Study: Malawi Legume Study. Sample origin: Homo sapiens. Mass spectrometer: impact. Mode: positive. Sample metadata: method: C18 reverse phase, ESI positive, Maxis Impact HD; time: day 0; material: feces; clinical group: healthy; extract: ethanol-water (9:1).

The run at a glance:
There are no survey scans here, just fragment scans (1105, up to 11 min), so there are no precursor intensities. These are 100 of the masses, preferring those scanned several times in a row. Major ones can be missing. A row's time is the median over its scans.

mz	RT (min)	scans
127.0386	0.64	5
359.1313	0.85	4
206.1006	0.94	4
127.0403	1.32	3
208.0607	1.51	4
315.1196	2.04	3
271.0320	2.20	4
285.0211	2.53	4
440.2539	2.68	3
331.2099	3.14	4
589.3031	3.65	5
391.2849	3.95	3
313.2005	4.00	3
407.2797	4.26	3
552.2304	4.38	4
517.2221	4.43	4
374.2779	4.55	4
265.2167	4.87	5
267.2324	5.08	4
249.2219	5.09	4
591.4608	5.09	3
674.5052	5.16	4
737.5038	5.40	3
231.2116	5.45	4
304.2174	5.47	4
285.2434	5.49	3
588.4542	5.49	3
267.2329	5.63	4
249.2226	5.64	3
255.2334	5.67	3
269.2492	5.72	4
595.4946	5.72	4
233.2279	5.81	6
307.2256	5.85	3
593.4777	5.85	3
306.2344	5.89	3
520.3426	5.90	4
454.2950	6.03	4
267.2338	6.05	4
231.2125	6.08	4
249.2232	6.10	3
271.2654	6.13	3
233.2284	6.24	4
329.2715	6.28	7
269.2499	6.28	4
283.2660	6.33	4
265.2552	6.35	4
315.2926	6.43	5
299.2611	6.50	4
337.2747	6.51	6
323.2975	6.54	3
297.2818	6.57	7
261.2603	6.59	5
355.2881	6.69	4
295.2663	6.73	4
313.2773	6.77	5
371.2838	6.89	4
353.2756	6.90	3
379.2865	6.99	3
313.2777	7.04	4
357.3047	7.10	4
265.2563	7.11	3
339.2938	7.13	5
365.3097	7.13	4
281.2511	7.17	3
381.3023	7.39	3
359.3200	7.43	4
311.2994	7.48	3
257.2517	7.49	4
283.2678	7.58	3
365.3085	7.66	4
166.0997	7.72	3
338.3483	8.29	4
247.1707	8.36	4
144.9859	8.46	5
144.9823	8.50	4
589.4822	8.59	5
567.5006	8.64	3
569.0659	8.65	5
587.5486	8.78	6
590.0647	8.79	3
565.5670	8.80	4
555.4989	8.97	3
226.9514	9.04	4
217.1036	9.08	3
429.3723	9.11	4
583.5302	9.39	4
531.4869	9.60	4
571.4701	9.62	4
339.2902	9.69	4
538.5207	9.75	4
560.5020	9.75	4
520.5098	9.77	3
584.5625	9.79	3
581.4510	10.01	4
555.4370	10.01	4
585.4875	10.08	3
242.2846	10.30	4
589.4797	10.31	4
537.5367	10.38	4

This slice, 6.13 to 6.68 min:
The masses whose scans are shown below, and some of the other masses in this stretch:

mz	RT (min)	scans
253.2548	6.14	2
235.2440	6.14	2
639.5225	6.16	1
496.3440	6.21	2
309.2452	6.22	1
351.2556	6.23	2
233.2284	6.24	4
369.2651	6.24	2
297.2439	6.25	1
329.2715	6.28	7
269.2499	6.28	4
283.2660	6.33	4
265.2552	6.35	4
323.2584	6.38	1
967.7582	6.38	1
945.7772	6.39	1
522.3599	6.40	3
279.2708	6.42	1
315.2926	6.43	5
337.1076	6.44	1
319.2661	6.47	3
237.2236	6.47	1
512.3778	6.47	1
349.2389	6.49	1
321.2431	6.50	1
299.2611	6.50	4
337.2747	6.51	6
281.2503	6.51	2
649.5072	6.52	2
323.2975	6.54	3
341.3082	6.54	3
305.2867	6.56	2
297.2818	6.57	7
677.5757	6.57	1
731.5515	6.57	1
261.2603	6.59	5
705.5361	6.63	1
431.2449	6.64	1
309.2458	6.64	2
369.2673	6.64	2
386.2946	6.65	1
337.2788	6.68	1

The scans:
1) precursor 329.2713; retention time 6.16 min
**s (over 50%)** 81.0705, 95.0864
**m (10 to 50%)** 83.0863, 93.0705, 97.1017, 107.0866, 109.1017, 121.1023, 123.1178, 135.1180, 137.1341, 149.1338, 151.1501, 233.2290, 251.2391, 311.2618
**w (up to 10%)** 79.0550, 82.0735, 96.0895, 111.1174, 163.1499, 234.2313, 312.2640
Likely formula C19H36O4 ([M+H]+, ion C19H37O4+). Likely class: Fatty Acyls.
Peak assignments: 79.0550: C6H7+; 81.0705: C6H9+; 83.0863: C6H11+; 93.0705: C7H9+; 95.0864: C7H11+; 97.1017: C7H13+; 107.0866: C8H11+; 109.1017: C8H13+; 111.1174: C8H15+; 121.1023: C9H13+; 123.1178: C9H15+; 135.1180: C10H15+; 137.1341: C10H17+ (loss of C9H20O4); 149.1338: C11H17+; 151.1501: C11H19+ (loss of C8H18O4); 163.1499: C12H19+; 233.2290: C17H29+; 251.2391: C17H31O+ (loss of C2H6O3); 311.2618: C19H35O3+ (loss of H2O)
Ranked candidates for C19H36O4 [M+H]+: Avocadene 1-acetate, C=CCCCCCCCCCCCC(O)CC(O)COC(C)=O 24%; [(3R,5R)-1,3-dihydroxyheptadec-16-en-5-yl] acetate, C=CCCCCCCCCCCC(CC(O)CCO)OC(C)=O 6%; 3,5-dihydroxyheptadec-16-enyl acetate, C=CCCCCCCCCCCC(O)CC(O)CCOC(C)=O 3%; other 67%

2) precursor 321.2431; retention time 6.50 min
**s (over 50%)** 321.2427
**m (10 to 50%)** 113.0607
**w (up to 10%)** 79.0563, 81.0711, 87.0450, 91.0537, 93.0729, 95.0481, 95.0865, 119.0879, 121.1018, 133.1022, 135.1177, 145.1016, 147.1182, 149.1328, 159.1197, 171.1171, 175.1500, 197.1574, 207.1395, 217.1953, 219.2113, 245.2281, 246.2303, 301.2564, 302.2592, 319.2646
Tentative composition C18H34NaO3+.
Peak assignments: 79.0563: C6H7+; 81.0711: C6H9+; 87.0450: C4H7O2+; 95.0865: C7H11+; 113.0607: C6H9O2+; 119.0879: C9H11+; 121.1018: C9H13+; 133.1022: C10H13+; 135.1177: C10H15+; 147.1182: C11H15+; 159.1197: C12H15+; 175.1500: C13H19+; 321.2427: C18H34NaO3+ (precursor)
Ranked candidates for C18H34O3 [M+Na]+: FA 18:1+1O, CCCCCCCCC1OC1CCCCCCCC(=O)O 6%; other 94%

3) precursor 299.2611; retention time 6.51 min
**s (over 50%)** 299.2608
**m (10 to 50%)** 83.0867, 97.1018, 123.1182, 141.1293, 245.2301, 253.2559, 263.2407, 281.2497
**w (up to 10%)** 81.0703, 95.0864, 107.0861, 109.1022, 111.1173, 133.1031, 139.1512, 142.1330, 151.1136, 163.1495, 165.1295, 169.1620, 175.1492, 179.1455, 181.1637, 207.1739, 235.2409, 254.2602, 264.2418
Likely formula C18H34O3 ([M+H]+, ion C18H35O3+). Likely class: Fatty Acyls.
Peak assignments: 81.0703: C6H9+; 83.0867: C6H11+; 95.0864: C7H11+; 97.1018: C7H13+; 107.0861: C8H11+; 109.1022: C8H13+ (loss of C10H22O3); 111.1173: C8H15+ (loss of C10H20O3); 123.1182: C9H15+ (loss of C9H20O3); 133.1031: C10H13+; 141.1293: C9H17O+ (loss of C9H18O2); 151.1136: C10H15O+; 163.1495: C12H19+; 235.2409: C17H31+ (loss of CH2O2 + H2O); 245.2301: C18H29+ (loss of 3 H2O); 253.2559: C17H33O+ (loss of CH2O2); 263.2407: C18H31O+ (loss of 2 H2O); 281.2497: C18H33O2+ (loss of H2O); 299.2608: C18H35O3+ (precursor)
Ranked candidates for C18H34O3 [M+H]+: 10-Oxooctadecanoic acid, CCCCCCCCC(=O)CCCCCCCCC(=O)O 26%; FA 18:1+1O, CCCCCCCCC1OC1CCCCCCCC(=O)O 5%; other 69%

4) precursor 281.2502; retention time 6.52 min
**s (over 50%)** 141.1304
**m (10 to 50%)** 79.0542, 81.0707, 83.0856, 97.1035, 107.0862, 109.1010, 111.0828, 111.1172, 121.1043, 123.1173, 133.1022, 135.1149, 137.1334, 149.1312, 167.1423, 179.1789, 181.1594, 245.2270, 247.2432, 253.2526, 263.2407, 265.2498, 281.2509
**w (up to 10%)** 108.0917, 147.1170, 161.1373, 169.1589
Comes out with scan 3, and the two masses fit one molecule, C18H34O3, as [M+H]+ there and [M+H-H2O]+ here. So this ion is probably C18H33O2+.
Peak assignments: 79.0542: C6H7+; 81.0707: C6H9+; 83.0856: C6H11+ (loss of C12H22O2); 97.1035: C7H13+ (loss of C11H20O2); 107.0862: C8H11+ (loss of C10H22O2); 109.1010: C8H13+ (loss of C10H20O2); 111.0828: C7H11O+ (loss of C11H22O); 111.1172: C8H15+ (loss of C10H18O2); 123.1173: C9H15+ (loss of C9H18O2); 133.1022: C10H13+; 137.1334: C10H17+ (loss of C8H16O2); 147.1170: C11H15+; 167.1423: C11H19O+ (loss of C7H14O); 169.1589: C11H21O+ (loss of C7H12O); 179.1789: C13H23+ (loss of C5H10O2); 181.1594: C12H21O+ (loss of C6H12O); 245.2270: C18H29+ (loss of 2 H2O); 253.2526: C17H33O+ (loss of CO); 263.2407: C18H31O+ (loss of H2O); 281.2509: C18H33O2+ (precursor)

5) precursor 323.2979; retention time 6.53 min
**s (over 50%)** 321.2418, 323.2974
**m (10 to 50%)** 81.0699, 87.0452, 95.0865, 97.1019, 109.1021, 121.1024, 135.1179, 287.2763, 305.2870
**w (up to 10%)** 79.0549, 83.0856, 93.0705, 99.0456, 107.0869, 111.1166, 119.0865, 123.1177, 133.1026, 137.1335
The ion is C21H39O2+. A better scan would help confirm this.
Peak assignments: 79.0549: C6H7+; 81.0699: C6H9+; 83.0856: C6H11+; 87.0452: C4H7O2+; 93.0705: C7H9+; 95.0865: C7H11+; 97.1019: C7H13+; 99.0456: C5H7O2+; 107.0869: C8H11+; 109.1021: C8H13+; 111.1166: C8H15+; 119.0865: C9H11+; 121.1024: C9H13+; 123.1177: C9H15+; 133.1026: C10H13+; 135.1179: C10H15+ (loss of C11H24O2); 137.1335: C10H17+ (loss of C11H22O2); 287.2763: C21H35+ (loss of 2 H2O); 305.2870: C21H37O+ (loss of H2O); 323.2974: C21H39O2+ (precursor)

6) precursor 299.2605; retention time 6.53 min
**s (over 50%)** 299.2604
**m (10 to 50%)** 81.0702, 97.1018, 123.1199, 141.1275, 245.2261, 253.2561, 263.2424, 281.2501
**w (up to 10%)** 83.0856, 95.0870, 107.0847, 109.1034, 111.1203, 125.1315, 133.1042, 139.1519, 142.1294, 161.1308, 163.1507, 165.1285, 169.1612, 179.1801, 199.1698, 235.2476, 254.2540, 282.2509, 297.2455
Likely formula C18H34O3 ([M+H]+, ion C18H35O3+).
Peak assignments: 81.0702: C6H9+; 83.0856: C6H11+; 95.0870: C7H11+; 97.1018: C7H13+; 107.0847: C8H11+; 109.1034: C8H13+ (loss of C10H22O3); 125.1315: C9H17+ (loss of C9H18O3); 141.1275: C9H17O+ (loss of C9H18O2); 163.1507: C12H19+; 169.1612: C11H21O+ (loss of C7H14O2); 179.1801: C13H23+ (loss of C5H12O3); 199.1698: C12H23O2+ (loss of C6H12O); 245.2261: C18H29+ (loss of 3 H2O); 253.2561: C17H33O+ (loss of CH2O2); 281.2501: C18H33O2+ (loss of H2O); 299.2604: C18H35O3+ (precursor)
Ranked candidates for C18H34O3 [M+H]+: 10-Oxooctadecanoic acid, CCCCCCCCC(=O)CCCCCCCCC(=O)O 26%; FA 18:1+1O, CCCCCCCCC1OC1CCCCCCCC(=O)O 5%; other 69%

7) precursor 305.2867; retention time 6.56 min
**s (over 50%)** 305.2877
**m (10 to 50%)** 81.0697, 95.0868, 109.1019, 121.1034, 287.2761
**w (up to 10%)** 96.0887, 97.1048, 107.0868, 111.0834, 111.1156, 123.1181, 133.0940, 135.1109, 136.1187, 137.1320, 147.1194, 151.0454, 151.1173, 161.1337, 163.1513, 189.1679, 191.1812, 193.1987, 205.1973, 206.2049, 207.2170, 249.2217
Tentative composition C21H37O+.
Peak assignments: 81.0697: C6H9+; 95.0868: C7H11+; 107.0868: C8H11+ (loss of C13H26O); 109.1019: C8H13+ (loss of C13H24O); 121.1034: C9H13+ (loss of C12H24O); 123.1181: C9H15+ (loss of C12H22O); 137.1320: C10H17+ (loss of C11H20O); 147.1194: C11H15+ (loss of C10H22O); 161.1337: C12H17+ (loss of C9H20O); 191.1812: C14H23+ (loss of C7H14O); 205.1973: C15H25+ (loss of C6H12O); 249.2217: C17H29O+ (loss of C4H8); 287.2761: C21H35+ (loss of H2O); 305.2877: C21H37O+ (precursor)

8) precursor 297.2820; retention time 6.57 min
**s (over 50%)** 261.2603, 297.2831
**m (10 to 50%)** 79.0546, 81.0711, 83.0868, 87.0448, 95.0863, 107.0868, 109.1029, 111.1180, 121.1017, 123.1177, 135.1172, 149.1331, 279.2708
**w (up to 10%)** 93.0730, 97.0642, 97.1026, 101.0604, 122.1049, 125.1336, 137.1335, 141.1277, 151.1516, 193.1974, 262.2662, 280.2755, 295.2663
Likely formula C19H36O2 ([M+H]+, ion C19H37O2+).
Peak assignments: 79.0546: C6H7+; 81.0711: C6H9+; 83.0868: C6H11+; 87.0448: C4H7O2+; 95.0863: C7H11+; 97.0642: C6H9O+; 97.1026: C7H13+; 101.0604: C5H9O2+ (loss of C14H28); 107.0868: C8H11+; 109.1029: C8H13+ (loss of C11H24O2); 111.1180: C8H15+ (loss of C11H22O2); 121.1017: C9H13+; 123.1177: C9H15+ (loss of C10H22O2); 125.1336: C9H17+ (loss of C10H20O2); 135.1172: C10H15+; 137.1335: C10H17+ (loss of C9H20O2); 141.1277: C9H17O+ (loss of C10H20O); 149.1331: C11H17+; 193.1974: C14H25+ (loss of C5H12O2); 261.2603: C19H33+ (loss of 2 H2O); 279.2708: C19H35O+ (loss of H2O); 297.2831: C19H37O2+ (precursor)

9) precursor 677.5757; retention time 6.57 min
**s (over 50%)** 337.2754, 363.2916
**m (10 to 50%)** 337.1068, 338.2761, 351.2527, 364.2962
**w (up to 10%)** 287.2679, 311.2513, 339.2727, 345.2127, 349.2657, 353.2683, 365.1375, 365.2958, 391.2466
Tentative composition C42H77O6+.
Peak assignments: 337.2754: C21H37O3+; 339.2727: C24H35O+; 351.2527: C21H35O4+; 353.2683: C21H37O4+; 363.2916: C23H39O3+

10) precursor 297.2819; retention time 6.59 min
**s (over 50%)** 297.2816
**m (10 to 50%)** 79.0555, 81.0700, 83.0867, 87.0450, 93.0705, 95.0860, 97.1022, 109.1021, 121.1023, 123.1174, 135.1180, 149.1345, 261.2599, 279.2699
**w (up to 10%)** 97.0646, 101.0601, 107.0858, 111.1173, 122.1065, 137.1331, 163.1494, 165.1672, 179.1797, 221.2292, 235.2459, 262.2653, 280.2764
Likely formula C19H36O2 ([M+H]+, ion C19H37O2+).
Peak assignments: 79.0555: C6H7+; 81.0700: C6H9+; 83.0867: C6H11+; 87.0450: C4H7O2+; 93.0705: C7H9+; 95.0860: C7H11+; 97.0646: C6H9O+; 97.1022: C7H13+; 101.0601: C5H9O2+ (loss of C14H28); 107.0858: C8H11+; 109.1021: C8H13+ (loss of C11H24O2); 111.1173: C8H15+ (loss of C11H22O2); 121.1023: C9H13+; 123.1174: C9H15+ (loss of C10H22O2); 135.1180: C10H15+; 137.1331: C10H17+ (loss of C9H20O2); 149.1345: C11H17+; 163.1494: C12H19+; 179.1797: C13H23+ (loss of C6H14O2); 221.2292: C16H29+ (loss of C3H8O2); 235.2459: C17H31+ (loss of C2H6O2); 261.2599: C19H33+ (loss of 2 H2O); 279.2699: C19H35O+ (loss of H2O); 297.2816: C19H37O2+ (precursor)

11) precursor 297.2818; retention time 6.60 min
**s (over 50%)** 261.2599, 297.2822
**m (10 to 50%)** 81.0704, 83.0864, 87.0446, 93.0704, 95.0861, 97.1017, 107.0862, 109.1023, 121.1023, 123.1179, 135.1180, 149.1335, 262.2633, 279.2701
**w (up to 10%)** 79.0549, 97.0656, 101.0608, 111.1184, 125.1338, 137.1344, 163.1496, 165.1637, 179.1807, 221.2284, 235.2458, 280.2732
Likely formula C19H36O2 ([M+H]+, ion C19H37O2+).
Peak assignments: 79.0549: C6H7+; 81.0704: C6H9+; 83.0864: C6H11+; 87.0446: C4H7O2+; 93.0704: C7H9+; 95.0861: C7H11+; 97.0656: C6H9O+; 97.1017: C7H13+; 101.0608: C5H9O2+ (loss of C14H28); 107.0862: C8H11+; 109.1023: C8H13+ (loss of C11H24O2); 111.1184: C8H15+ (loss of C11H22O2); 121.1023: C9H13+; 123.1179: C9H15+ (loss of C10H22O2); 125.1338: C9H17+ (loss of C10H20O2); 135.1180: C10H15+; 137.1344: C10H17+ (loss of C9H20O2); 149.1335: C11H17+; 163.1496: C12H19+; 165.1637: C12H21+ (loss of C7H16O2); 179.1807: C13H23+ (loss of C6H14O2); 221.2284: C16H29+ (loss of C3H8O2); 235.2458: C17H31+ (loss of C2H6O2); 261.2599: C19H33+ (loss of 2 H2O); 279.2701: C19H35O+ (loss of H2O); 297.2822: C19H37O2+ (precursor)

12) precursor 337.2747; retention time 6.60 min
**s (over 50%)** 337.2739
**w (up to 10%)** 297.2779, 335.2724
Tentative composition C21H37O3+. A better scan would help confirm this.

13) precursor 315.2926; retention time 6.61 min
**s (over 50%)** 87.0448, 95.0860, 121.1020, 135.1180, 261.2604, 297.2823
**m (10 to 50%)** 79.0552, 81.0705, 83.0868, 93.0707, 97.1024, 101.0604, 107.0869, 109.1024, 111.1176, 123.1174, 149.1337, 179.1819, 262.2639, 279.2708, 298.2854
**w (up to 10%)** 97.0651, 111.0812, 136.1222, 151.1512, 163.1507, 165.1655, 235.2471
Tentative composition C19H39O3+. This ion alone may not settle the call.
Peak assignments: 79.0552: C6H7+; 81.0705: C6H9+; 83.0868: C6H11+; 87.0448: C4H7O2+; 93.0707: C7H9+; 95.0860: C7H11+; 97.0651: C6H9O+; 97.1024: C7H13+; 101.0604: C5H9O2+; 107.0869: C8H11+; 109.1024: C8H13+; 111.0812: C7H11O+; 111.1176: C8H15+; 121.1020: C9H13+; 123.1174: C9H15+; 135.1180: C10H15+; 149.1337: C11H17+; 163.1507: C12H19+; 165.1655: C12H21+; 261.2604: C19H33+ (loss of 3 H2O); 279.2708: C19H35O+ (loss of 2 H2O); 297.2823: C19H37O2+ (loss of H2O)

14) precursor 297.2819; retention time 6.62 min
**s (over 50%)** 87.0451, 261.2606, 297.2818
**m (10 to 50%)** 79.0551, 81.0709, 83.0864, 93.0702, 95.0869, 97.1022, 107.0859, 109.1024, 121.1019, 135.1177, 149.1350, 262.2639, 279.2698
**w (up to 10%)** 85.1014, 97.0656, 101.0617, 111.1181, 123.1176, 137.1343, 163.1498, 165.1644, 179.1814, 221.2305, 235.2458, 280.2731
Likely formula C19H36O2 ([M+H]+, ion C19H37O2+).
Peak assignments: 79.0551: C6H7+; 81.0709: C6H9+; 83.0864: C6H11+; 85.1014: C6H13+; 87.0451: C4H7O2+; 93.0702: C7H9+; 95.0869: C7H11+; 97.0656: C6H9O+; 97.1022: C7H13+; 101.0617: C5H9O2+ (loss of C14H28); 107.0859: C8H11+; 109.1024: C8H13+ (loss of C11H24O2); 111.1181: C8H15+ (loss of C11H22O2); 121.1019: C9H13+; 123.1176: C9H15+ (loss of C10H22O2); 135.1177: C10H15+; 137.1343: C10H17+ (loss of C9H20O2); 149.1350: C11H17+; 163.1498: C12H19+; 165.1644: C12H21+ (loss of C7H16O2); 179.1814: C13H23+ (loss of C6H14O2); 235.2458: C17H31+ (loss of C2H6O2); 261.2606: C19H33+ (loss of 2 H2O); 279.2698: C19H35O+ (loss of H2O); 297.2818: C19H37O2+ (precursor)

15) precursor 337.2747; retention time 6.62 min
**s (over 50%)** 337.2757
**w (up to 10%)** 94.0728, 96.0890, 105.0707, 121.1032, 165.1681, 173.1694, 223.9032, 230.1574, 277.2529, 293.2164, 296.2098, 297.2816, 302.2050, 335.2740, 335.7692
The ion is C21H37O3+. A better scan would help confirm this.

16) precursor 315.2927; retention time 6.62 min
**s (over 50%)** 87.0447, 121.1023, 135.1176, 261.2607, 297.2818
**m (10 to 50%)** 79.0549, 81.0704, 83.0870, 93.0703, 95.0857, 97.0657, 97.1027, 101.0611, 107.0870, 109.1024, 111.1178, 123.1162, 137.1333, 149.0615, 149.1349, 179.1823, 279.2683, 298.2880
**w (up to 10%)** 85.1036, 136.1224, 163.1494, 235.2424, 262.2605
Tentative composition C19H39O3+. This ion alone may not settle the call.
Peak assignments: 79.0549: C6H7+; 81.0704: C6H9+; 83.0870: C6H11+; 85.1036: C6H13+; 87.0447: C4H7O2+; 93.0703: C7H9+; 95.0857: C7H11+; 97.0657: C6H9O+; 97.1027: C7H13+; 101.0611: C5H9O2+; 107.0870: C8H11+; 109.1024: C8H13+; 111.1178: C8H15+; 121.1023: C9H13+; 123.1162: C9H15+; 135.1176: C10H15+; 137.1333: C10H17+; 149.1349: C11H17+; 163.1494: C12H19+; 235.2424: C17H31+; 261.2607: C19H33+ (loss of 3 H2O); 279.2683: C19H35O+ (loss of 2 H2O); 297.2818: C19H37O2+ (loss of H2O)

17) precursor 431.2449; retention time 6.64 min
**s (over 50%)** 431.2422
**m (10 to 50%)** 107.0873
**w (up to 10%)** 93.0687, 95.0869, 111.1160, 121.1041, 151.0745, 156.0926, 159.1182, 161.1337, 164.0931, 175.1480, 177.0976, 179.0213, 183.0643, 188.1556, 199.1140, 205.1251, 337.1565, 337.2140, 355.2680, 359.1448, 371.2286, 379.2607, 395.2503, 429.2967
Tentative composition C23H36NaO6+. A better scan would help confirm this.
Peak assignments: 95.0869: C7H11+; 107.0873: C8H11+; 111.1160: C8H15+; 159.1182: C12H15+; 161.1337: C12H17+; 199.1140: C14H15O+; 205.1251: C13H17O2+; 337.2140: C21H30NaO2+ (loss of C2H6O4); 359.1448: C18H24NaO6+ (loss of C5H12); 431.2422: C23H36NaO6+ (precursor)

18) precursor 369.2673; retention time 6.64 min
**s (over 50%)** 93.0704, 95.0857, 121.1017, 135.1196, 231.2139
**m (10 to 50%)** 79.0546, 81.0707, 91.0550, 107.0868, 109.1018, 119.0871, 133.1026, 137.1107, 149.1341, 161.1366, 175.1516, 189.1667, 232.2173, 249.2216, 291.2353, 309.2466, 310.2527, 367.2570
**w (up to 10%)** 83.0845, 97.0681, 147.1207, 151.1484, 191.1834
Likely formula C21H36O5 ([M+H]+, ion C21H37O5+).
Peak assignments: 79.0546: C6H7+; 81.0707: C6H9+; 83.0845: C6H11+; 91.0550: C7H7+; 93.0704: C7H9+; 95.0857: C7H11+; 107.0868: C8H11+; 109.1018: C8H13+; 119.0871: C9H11+; 121.1017: C9H13+; 133.1026: C10H13+; 135.1196: C10H15+; 149.1341: C11H17+; 151.1484: C11H19+; 189.1667: C14H21+ (loss of C7H16O5); 231.2139: C17H27+ (loss of C4H10O5); 249.2216: C17H29O+ (loss of C4H8O4); 291.2353: C19H31O2+ (loss of C2H6O3); 309.2466: C19H33O3+ (loss of C2H4O2)
Ranked candidates for C21H36O5 [M+H]+: 1,4r-diacetoxy-2r-hydroxy-n-heptadec-16-yne, C#CCCCCCCCCCCCC(CC(O)COC(C)=O)OC(C)=O 14%; other 86%

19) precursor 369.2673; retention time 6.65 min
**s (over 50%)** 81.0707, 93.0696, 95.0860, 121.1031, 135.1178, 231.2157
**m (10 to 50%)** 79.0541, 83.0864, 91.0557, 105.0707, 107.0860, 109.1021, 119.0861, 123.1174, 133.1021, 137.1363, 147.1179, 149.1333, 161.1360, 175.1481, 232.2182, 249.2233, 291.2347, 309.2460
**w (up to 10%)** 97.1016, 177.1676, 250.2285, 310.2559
Likely formula C21H36O5 ([M+H]+, ion C21H37O5+).
Peak assignments: 79.0541: C6H7+; 81.0707: C6H9+; 83.0864: C6H11+; 91.0557: C7H7+; 93.0696: C7H9+; 95.0860: C7H11+; 97.1016: C7H13+; 105.0707: C8H9+; 107.0860: C8H11+; 109.1021: C8H13+; 119.0861: C9H11+; 121.1031: C9H13+; 123.1174: C9H15+; 133.1021: C10H13+; 135.1178: C10H15+; 147.1179: C11H15+; 149.1333: C11H17+; 175.1481: C13H19+ (loss of C8H18O5); 249.2233: C17H29O+ (loss of C4H8O4); 291.2347: C19H31O2+ (loss of C2H6O3); 309.2460: C19H33O3+ (loss of C2H4O2)
Ranked candidates for C21H36O5 [M+H]+: 1,4r-diacetoxy-2r-hydroxy-n-heptadec-16-yne, C#CCCCCCCCCCCCC(CC(O)COC(C)=O)OC(C)=O 14%; other 86%

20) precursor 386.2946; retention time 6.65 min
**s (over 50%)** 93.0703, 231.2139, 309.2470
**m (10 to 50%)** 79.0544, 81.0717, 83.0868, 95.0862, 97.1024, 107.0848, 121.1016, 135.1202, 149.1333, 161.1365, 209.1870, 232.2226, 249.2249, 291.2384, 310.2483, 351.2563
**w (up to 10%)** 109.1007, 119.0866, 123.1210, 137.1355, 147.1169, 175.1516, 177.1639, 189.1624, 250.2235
Appears at about the same time as scan 18, and together they fit one molecule, C21H36O5, as [M+H]+ there and [M+NH4]+ here. That would make the ion C21H40NO5+.
Peak assignments: 79.0544: C6H7+; 81.0717: C6H9+; 83.0868: C6H11+; 93.0703: C7H9+; 95.0862: C7H11+; 97.1024: C7H13+; 107.0848: C8H11+; 109.1007: C8H13+; 119.0866: C9H11+; 121.1016: C9H13+; 147.1169: C11H15+; 149.1333: C11H17+; 177.1639: C13H21+; 249.2249: C17H29O+ (loss of C4H11NO4); 309.2470: C19H33O3+ (loss of C2H7NO2); 351.2563: C21H35O4+ (loss of H2O + NH3)

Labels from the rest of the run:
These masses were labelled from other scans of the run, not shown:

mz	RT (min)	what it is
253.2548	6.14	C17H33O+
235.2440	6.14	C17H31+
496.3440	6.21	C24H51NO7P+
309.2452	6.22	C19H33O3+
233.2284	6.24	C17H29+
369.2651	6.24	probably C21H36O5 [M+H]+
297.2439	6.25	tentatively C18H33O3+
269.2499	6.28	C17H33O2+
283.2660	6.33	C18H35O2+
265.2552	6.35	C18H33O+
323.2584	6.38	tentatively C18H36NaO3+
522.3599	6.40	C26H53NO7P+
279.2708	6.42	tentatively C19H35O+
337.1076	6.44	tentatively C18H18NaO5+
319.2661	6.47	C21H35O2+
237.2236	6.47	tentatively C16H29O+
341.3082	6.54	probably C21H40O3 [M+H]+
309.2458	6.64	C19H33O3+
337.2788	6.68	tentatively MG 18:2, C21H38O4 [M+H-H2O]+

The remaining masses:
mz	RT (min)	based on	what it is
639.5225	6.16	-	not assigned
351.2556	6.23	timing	probably [M+Na]+ of the molecule that gives 329.2715 (C19H36O4)
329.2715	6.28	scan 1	probably C19H36O4 [M+H]+
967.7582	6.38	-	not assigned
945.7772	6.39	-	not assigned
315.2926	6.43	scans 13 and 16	tentatively C19H39O3+
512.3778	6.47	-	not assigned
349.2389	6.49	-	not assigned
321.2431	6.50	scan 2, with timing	probably [M+Na]+ of the molecule that gives 299.2611 (C18H34O3)
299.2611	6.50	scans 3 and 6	probably C18H34O3 [M+H]+
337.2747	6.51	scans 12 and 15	tentatively C21H37O3+
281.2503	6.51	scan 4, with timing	probably [M+H-H2O]+ of the molecule that gives 299.2611 (C18H34O3)
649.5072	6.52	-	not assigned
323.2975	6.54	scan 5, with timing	probably [M+H-H2O]+ of the molecule that gives 341.3082 (C21H40O3)
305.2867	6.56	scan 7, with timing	probably [M+H-2H2O]+ of the molecule that gives 341.3082 (C21H40O3)
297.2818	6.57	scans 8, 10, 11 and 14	probably C19H36O2 [M+H]+
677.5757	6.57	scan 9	tentatively C42H77O6+
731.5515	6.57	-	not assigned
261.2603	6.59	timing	probably [M+H-2H2O]+ of the molecule that gives 297.2818 (C19H36O2)
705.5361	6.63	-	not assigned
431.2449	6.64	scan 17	tentatively C23H36NaO6+
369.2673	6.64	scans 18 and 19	probably C21H36O5 [M+H]+
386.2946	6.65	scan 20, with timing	probably [M+NH4]+ of the molecule that gives 369.2673 (C21H36O5)

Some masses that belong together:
- At 6.28 min, 2 masses probably come from one molecule, C19H36O4: 329.2715 [M+H]+ and 351.2556 [M+Na]+.
- At 6.50 min, 3 masses probably come from one molecule, C18H34O3: 299.2611 [M+H]+, 321.2431 [M+Na]+ and 281.2503 [M+H-H2O]+.
- At 6.54 min, 3 masses probably come from one molecule, C21H40O3: 341.3082 [M+H]+, 323.2975 [M+H-H2O]+ and 305.2867 [M+H-2H2O]+.
- At 6.57 min, 2 masses probably come from one molecule, C19H36O2: 297.2818 [M+H]+ and 261.2603 [M+H-2H2O]+.
- At 6.64 min, 2 masses probably come from one molecule, C21H36O5: 369.2673 [M+H]+ and 386.2946 [M+NH4]+.